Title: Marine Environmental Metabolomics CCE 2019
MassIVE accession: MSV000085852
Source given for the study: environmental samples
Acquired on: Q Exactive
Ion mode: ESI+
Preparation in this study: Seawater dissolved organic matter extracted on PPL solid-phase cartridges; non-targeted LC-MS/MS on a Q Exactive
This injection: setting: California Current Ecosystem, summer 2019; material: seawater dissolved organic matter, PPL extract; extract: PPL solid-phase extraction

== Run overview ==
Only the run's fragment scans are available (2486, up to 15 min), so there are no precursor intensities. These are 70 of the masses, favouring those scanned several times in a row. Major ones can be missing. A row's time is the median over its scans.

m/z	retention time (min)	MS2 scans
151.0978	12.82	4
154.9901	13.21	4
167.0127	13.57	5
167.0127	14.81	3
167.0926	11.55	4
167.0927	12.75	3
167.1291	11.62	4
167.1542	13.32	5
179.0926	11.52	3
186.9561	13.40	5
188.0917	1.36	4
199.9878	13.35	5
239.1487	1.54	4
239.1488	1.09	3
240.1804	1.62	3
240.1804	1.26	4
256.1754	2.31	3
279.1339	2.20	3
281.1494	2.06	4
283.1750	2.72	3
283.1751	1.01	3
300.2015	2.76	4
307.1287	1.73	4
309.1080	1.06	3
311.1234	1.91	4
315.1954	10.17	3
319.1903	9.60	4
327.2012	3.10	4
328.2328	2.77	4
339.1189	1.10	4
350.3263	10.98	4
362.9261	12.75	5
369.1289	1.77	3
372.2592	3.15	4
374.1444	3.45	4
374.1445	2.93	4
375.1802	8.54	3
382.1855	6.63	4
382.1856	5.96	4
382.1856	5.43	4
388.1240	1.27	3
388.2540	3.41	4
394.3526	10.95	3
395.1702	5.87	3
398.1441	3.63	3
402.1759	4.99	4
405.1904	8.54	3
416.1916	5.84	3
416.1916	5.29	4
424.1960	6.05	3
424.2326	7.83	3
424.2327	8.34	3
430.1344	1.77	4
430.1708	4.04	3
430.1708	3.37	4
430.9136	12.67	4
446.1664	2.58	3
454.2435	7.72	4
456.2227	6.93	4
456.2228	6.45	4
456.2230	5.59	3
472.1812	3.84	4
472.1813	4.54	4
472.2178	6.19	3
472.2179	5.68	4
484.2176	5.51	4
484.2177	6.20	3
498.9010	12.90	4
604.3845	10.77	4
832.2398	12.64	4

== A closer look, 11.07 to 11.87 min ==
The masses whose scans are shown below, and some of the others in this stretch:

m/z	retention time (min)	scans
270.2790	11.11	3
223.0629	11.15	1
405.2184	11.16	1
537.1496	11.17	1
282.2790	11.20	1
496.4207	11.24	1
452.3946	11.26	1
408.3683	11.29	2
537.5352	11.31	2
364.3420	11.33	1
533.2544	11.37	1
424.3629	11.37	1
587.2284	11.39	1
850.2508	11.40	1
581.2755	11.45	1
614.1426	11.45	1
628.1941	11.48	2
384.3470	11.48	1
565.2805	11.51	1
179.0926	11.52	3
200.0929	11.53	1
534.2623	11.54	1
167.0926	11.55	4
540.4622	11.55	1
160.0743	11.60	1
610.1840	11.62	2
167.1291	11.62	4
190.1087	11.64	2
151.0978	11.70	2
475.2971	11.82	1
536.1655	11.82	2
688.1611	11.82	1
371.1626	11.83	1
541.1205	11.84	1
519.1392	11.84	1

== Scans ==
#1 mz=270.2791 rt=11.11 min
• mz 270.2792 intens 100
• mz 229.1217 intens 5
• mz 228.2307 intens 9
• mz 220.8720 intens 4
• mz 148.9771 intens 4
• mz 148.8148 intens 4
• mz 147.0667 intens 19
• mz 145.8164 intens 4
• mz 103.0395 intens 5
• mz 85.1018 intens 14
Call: Best ion formula, uncertain: C17H36NO+.

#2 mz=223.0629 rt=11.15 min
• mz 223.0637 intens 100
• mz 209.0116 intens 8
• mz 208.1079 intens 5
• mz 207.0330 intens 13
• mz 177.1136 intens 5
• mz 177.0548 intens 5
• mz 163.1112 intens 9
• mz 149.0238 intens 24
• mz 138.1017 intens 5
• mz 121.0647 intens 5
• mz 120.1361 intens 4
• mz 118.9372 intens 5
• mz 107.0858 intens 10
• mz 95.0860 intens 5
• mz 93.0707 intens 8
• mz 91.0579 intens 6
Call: Fragments with one fitting formula: 107.0858 C8H11+, 95.0860 C7H11+, 93.0707 C7H9+. No confident formula. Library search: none.

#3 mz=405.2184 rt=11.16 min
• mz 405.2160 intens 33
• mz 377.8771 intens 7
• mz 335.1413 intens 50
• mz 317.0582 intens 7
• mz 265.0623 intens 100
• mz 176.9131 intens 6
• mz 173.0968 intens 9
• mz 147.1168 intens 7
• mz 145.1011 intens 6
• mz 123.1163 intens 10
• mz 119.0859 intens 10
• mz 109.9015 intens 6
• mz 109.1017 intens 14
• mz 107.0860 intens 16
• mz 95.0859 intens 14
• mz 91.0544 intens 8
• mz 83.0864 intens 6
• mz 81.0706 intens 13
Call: C23H34O4P+; most likely C23H33O4P as [M+H]+. No structure assigned. (p = 0.77). Likely class: Organic phosphoric acids and derivatives.
Ranked candidates for C23H33O4P [M+H]+: CCC(C)(C)c1ccc(OP(=O)(OC)Oc2ccc(C(C)(C)CC)cc2)cc1 (in silico), p=18%; other, p=82%
Peak formulas, by exact mass: 81.0706 C6H9+; 83.0864 C6H11+; 91.0544 C7H7+; 95.0859 C7H11+; 107.0860 C8H11+; 109.1017 C8H13+; 119.0859 C9H11+; 123.1163 C9H15+; 145.1011 C11H13+; 147.1168 C11H15+; 265.0623 C13H14O4P+; 335.1413 C18H24O4P+ loss of C5H10; 405.2160 C23H34O4P+ (precursor)

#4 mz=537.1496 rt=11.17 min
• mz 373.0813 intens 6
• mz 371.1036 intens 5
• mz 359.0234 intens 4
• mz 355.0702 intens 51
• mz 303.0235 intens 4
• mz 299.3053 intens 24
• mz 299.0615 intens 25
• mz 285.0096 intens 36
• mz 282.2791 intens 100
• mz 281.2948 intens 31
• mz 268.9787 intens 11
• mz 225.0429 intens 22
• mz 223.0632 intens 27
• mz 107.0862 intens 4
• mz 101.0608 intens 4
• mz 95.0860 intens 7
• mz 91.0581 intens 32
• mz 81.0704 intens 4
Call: Reads as siloxane background ion. (p = 0.95)

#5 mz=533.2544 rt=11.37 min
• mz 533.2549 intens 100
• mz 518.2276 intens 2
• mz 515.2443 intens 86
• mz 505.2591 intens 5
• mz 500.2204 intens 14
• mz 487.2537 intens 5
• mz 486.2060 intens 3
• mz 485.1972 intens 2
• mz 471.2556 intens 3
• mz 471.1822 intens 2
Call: C33H33N4O3+; most likely C33H32N4O3 as [M+H]+. No structure assigned. (p = 0.81). Likely class: Tetrapyrroles and derivatives.
Peak formulas, by exact mass: 471.2556 C32H31N4+ loss of CH2O3; 515.2443 C33H31N4O2+ loss of H2O; 533.2549 C33H33N4O3+ (precursor)

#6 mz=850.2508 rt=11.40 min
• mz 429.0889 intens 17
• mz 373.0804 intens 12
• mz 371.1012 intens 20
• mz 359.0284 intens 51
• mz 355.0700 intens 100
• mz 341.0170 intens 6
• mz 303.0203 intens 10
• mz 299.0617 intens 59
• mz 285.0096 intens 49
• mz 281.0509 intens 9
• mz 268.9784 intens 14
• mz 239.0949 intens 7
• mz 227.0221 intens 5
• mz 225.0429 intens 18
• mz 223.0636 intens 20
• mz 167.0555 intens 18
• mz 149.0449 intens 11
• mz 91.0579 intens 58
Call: Reads as siloxane background ion. (p = 0.95)

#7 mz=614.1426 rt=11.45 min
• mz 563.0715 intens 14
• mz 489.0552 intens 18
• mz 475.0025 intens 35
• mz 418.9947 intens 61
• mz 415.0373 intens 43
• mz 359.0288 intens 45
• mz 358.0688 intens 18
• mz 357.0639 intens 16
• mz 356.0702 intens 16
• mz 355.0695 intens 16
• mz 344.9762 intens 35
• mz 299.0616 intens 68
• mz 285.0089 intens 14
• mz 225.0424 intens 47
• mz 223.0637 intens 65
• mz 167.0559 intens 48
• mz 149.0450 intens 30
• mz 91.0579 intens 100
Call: Reads as siloxane background ion. (p = 0.95)

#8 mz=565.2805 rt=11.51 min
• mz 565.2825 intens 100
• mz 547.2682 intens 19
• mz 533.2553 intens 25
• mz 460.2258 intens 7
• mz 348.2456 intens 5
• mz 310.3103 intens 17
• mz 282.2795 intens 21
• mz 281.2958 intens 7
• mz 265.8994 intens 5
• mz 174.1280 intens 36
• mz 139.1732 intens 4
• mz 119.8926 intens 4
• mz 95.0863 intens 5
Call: C34H37N4O4+; most likely C34H36N4O4 as [M+H]+. No structure assigned. This scan alone may not settle the call. (p = 0.80).
Ranked candidates for C34H36N4O4 [M+H]+: C=Cc1c(C)c2cc3nc(c4c5nc(cc6[nH]c(cc1[nH]2)c(C)c6CC)C(C)=C5COC4=O)C(CCC(=O)OC)C3C, p=13%; C=Cc1c2[nH]c(c1C)C=C1NC(=C3c4[nH]c(c(C)c4C(=O)C3C(=O)OC)C=c3[nH]c(c(C=O)c3CC)=C2)C(CC)C1C, p=5%; C=Cc1c2[nH]c(c1C)C=C1NC(=C3c4[nH]c(c(C)c4C(=O)C3C=O)C=c3[nH]c(c(C)c3CC)=C2)C(CCC(=O)O)C1C, p=5%; other, p=77%
Peak formulas, by exact mass: 95.0863 C7H11+; 174.1280 C12H16N+; 460.2258 C27H30N3O4+; 533.2553 C33H33N4O3+ loss of CH4O; 565.2825 C34H37N4O4+ (precursor)

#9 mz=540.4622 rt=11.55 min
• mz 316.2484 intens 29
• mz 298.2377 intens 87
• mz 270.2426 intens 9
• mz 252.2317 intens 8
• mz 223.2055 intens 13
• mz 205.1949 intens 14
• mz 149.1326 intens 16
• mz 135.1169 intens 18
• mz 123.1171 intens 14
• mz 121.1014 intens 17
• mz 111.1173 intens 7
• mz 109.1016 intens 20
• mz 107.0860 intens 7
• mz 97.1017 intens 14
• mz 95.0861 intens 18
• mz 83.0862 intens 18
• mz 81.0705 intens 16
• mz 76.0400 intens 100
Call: [M+H]+ of C32H61NO5; a weak lead is CC(C)CCCCCCCCCCCC(=O)OC(CCCCCCCCCC(C)C)CC(=O)NCC(=O)O or something close to it. (p = 0.52). Likely class: Carboxylic acids and derivatives.
Ranked candidates for C32H61NO5 [M+H]+: CC(C)CCCCCCCCCCCC(=O)OC(CCCCCCCCCC(C)C)CC(=O)NCC(=O)O, p=36%; 2-(8-pentadecanoyloxypentadecanoylamino)acetic acid, CCCCCCCCCCCCCCC(=O)OC(CCCCCCC)CCCCCCC(=O)NCC(=O)O, p=6%; CC(C)CCCCCCCCCCC(=O)OC(CCCCCCCCCCC(C)C)CC(=O)NCC(=O)O, p=4%; other, p=54%
Peak formulas, by exact mass: 76.0400 C2H6NO2+; 81.0705 C6H9+; 83.0862 C6H11+; 95.0861 C7H11+; 97.1017 C7H13+; 107.0860 C8H11+; 109.1016 C8H13+; 111.1173 C8H15+; 121.1014 C9H13+; 123.1171 C9H15+; 135.1169 C10H15+; 149.1326 C11H17+; 205.1949 C15H25+; 223.2055 C15H27O+; 298.2377 C17H32NO3+; 316.2484 C17H34NO4+

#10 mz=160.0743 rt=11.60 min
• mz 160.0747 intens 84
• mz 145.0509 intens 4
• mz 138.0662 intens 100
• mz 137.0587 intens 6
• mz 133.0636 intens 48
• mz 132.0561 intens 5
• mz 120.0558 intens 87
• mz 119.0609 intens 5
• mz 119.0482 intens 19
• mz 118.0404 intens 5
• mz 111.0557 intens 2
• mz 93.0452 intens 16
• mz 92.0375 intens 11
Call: Neutral losses: HCN to 133.0636. Fragments with one fitting formula: 132.0561 C7H6N3+, 120.0558 C6H6N3+, 118.0404 C6H4N3+, 93.0452 C5H5N2+. No confident formula. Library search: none.

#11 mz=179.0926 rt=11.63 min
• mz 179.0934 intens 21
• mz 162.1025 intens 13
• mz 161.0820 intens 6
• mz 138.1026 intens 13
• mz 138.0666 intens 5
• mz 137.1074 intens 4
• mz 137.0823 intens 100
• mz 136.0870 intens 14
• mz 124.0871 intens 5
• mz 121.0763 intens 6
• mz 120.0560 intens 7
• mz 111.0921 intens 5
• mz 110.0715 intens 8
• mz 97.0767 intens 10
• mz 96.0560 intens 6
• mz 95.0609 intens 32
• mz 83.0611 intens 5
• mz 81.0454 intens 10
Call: C8H11N4O+; most likely C8H10N4O as [M+H]+. No structure assigned. (p = 0.76).
Ranked candidates for C8H10N4O [M+H]+: CC(=O)Nc1c(C#N)c(C)nn1C (in silico), p=11%; other, p=89%
Peak formulas, by exact mass: 81.0454 C4H5N2+ loss of C4H6N2O; 83.0611 C4H7N2+ loss of C4H4N2O; 95.0609 C5H7N2+ loss of C3H4N2O; 96.0560 C4H6N3+ loss of C4H5NO; 97.0767 C5H9N2+ loss of C3H2N2O; 110.0715 C5H8N3+ loss of C3H3NO; 111.0921 C6H11N2+ loss of C2N2O; 120.0560 C6H6N3+ loss of C2H5NO; 121.0763 C7H9N2+ loss of CH2N2O; 124.0871 C6H10N3+ loss of C2HNO; 136.0870 C7H10N3+ loss of HNCO; 137.0823 C6H9N4+ loss of C2H2O; 138.0666 C6H8N3O+ loss of C2H3N; 161.0820 C8H9N4+ loss of H2O; 179.0934 C8H11N4O+ (precursor)

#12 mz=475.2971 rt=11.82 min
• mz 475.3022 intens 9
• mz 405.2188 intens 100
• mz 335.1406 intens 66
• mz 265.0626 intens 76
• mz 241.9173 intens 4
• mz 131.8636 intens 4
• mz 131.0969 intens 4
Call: Best ion formula, uncertain: C28H44O4P+.

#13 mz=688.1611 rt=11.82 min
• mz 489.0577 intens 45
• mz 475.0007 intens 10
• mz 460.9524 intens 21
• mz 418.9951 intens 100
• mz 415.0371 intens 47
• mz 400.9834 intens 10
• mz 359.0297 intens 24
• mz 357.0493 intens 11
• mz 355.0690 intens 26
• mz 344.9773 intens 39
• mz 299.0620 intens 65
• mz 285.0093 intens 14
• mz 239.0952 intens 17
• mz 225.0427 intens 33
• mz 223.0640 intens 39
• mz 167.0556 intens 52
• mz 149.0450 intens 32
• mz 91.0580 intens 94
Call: Reads as siloxane background ion. (p = 0.95)

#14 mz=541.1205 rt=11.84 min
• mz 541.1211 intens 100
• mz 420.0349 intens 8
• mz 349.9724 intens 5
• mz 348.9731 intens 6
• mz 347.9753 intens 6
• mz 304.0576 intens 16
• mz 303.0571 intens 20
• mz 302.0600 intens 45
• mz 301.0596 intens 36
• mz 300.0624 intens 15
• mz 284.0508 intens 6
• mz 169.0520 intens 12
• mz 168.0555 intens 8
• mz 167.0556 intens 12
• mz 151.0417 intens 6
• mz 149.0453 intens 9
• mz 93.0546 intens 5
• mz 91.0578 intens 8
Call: Fragments with one fitting formula: 149.0453 C5H9O5+, 93.0546 C3H9O3+. No confident formula. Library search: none.

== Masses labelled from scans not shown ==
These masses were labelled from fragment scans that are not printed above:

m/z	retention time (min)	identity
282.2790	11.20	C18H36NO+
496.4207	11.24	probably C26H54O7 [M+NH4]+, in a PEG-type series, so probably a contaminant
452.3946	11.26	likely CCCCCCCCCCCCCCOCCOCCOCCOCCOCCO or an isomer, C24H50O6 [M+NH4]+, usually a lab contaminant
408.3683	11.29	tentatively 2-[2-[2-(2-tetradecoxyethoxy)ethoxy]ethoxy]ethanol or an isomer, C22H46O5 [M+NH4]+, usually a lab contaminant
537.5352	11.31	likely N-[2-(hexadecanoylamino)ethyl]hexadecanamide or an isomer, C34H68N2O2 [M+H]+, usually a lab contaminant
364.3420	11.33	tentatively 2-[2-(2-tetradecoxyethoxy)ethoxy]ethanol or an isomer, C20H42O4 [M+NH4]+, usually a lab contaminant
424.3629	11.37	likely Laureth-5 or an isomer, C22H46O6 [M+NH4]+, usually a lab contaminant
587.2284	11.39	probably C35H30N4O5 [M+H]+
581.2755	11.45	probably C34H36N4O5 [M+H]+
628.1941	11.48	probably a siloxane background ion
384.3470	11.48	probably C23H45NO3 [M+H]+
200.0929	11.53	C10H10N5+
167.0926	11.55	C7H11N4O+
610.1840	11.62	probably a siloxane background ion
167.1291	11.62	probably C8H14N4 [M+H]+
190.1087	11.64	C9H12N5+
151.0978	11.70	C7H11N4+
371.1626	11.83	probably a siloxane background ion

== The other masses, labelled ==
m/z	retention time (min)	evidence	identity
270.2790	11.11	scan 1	tentatively C17H36NO+
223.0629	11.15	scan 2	no label
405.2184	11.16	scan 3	probably C23H33O4P [M+H]+
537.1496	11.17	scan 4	probably a siloxane background ion
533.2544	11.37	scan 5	probably C33H32N4O3 [M+H]+
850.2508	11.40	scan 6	probably a siloxane background ion
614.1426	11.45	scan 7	probably a siloxane background ion
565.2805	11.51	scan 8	probably C34H36N4O4 [M+H]+
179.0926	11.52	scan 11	probably C8H10N4O [M+H]+
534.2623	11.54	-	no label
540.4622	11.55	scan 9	tentatively CC(C)CCCCCCCCCCCC(=O)OC(CCCCCCCCCC(C)C)CC(=O)NCC(=O)O or an isomer, C32H61NO5 [M+H]+
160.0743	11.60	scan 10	no label
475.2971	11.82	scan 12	tentatively C28H44O4P+
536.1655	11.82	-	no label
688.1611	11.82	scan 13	probably a siloxane background ion
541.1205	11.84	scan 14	no label
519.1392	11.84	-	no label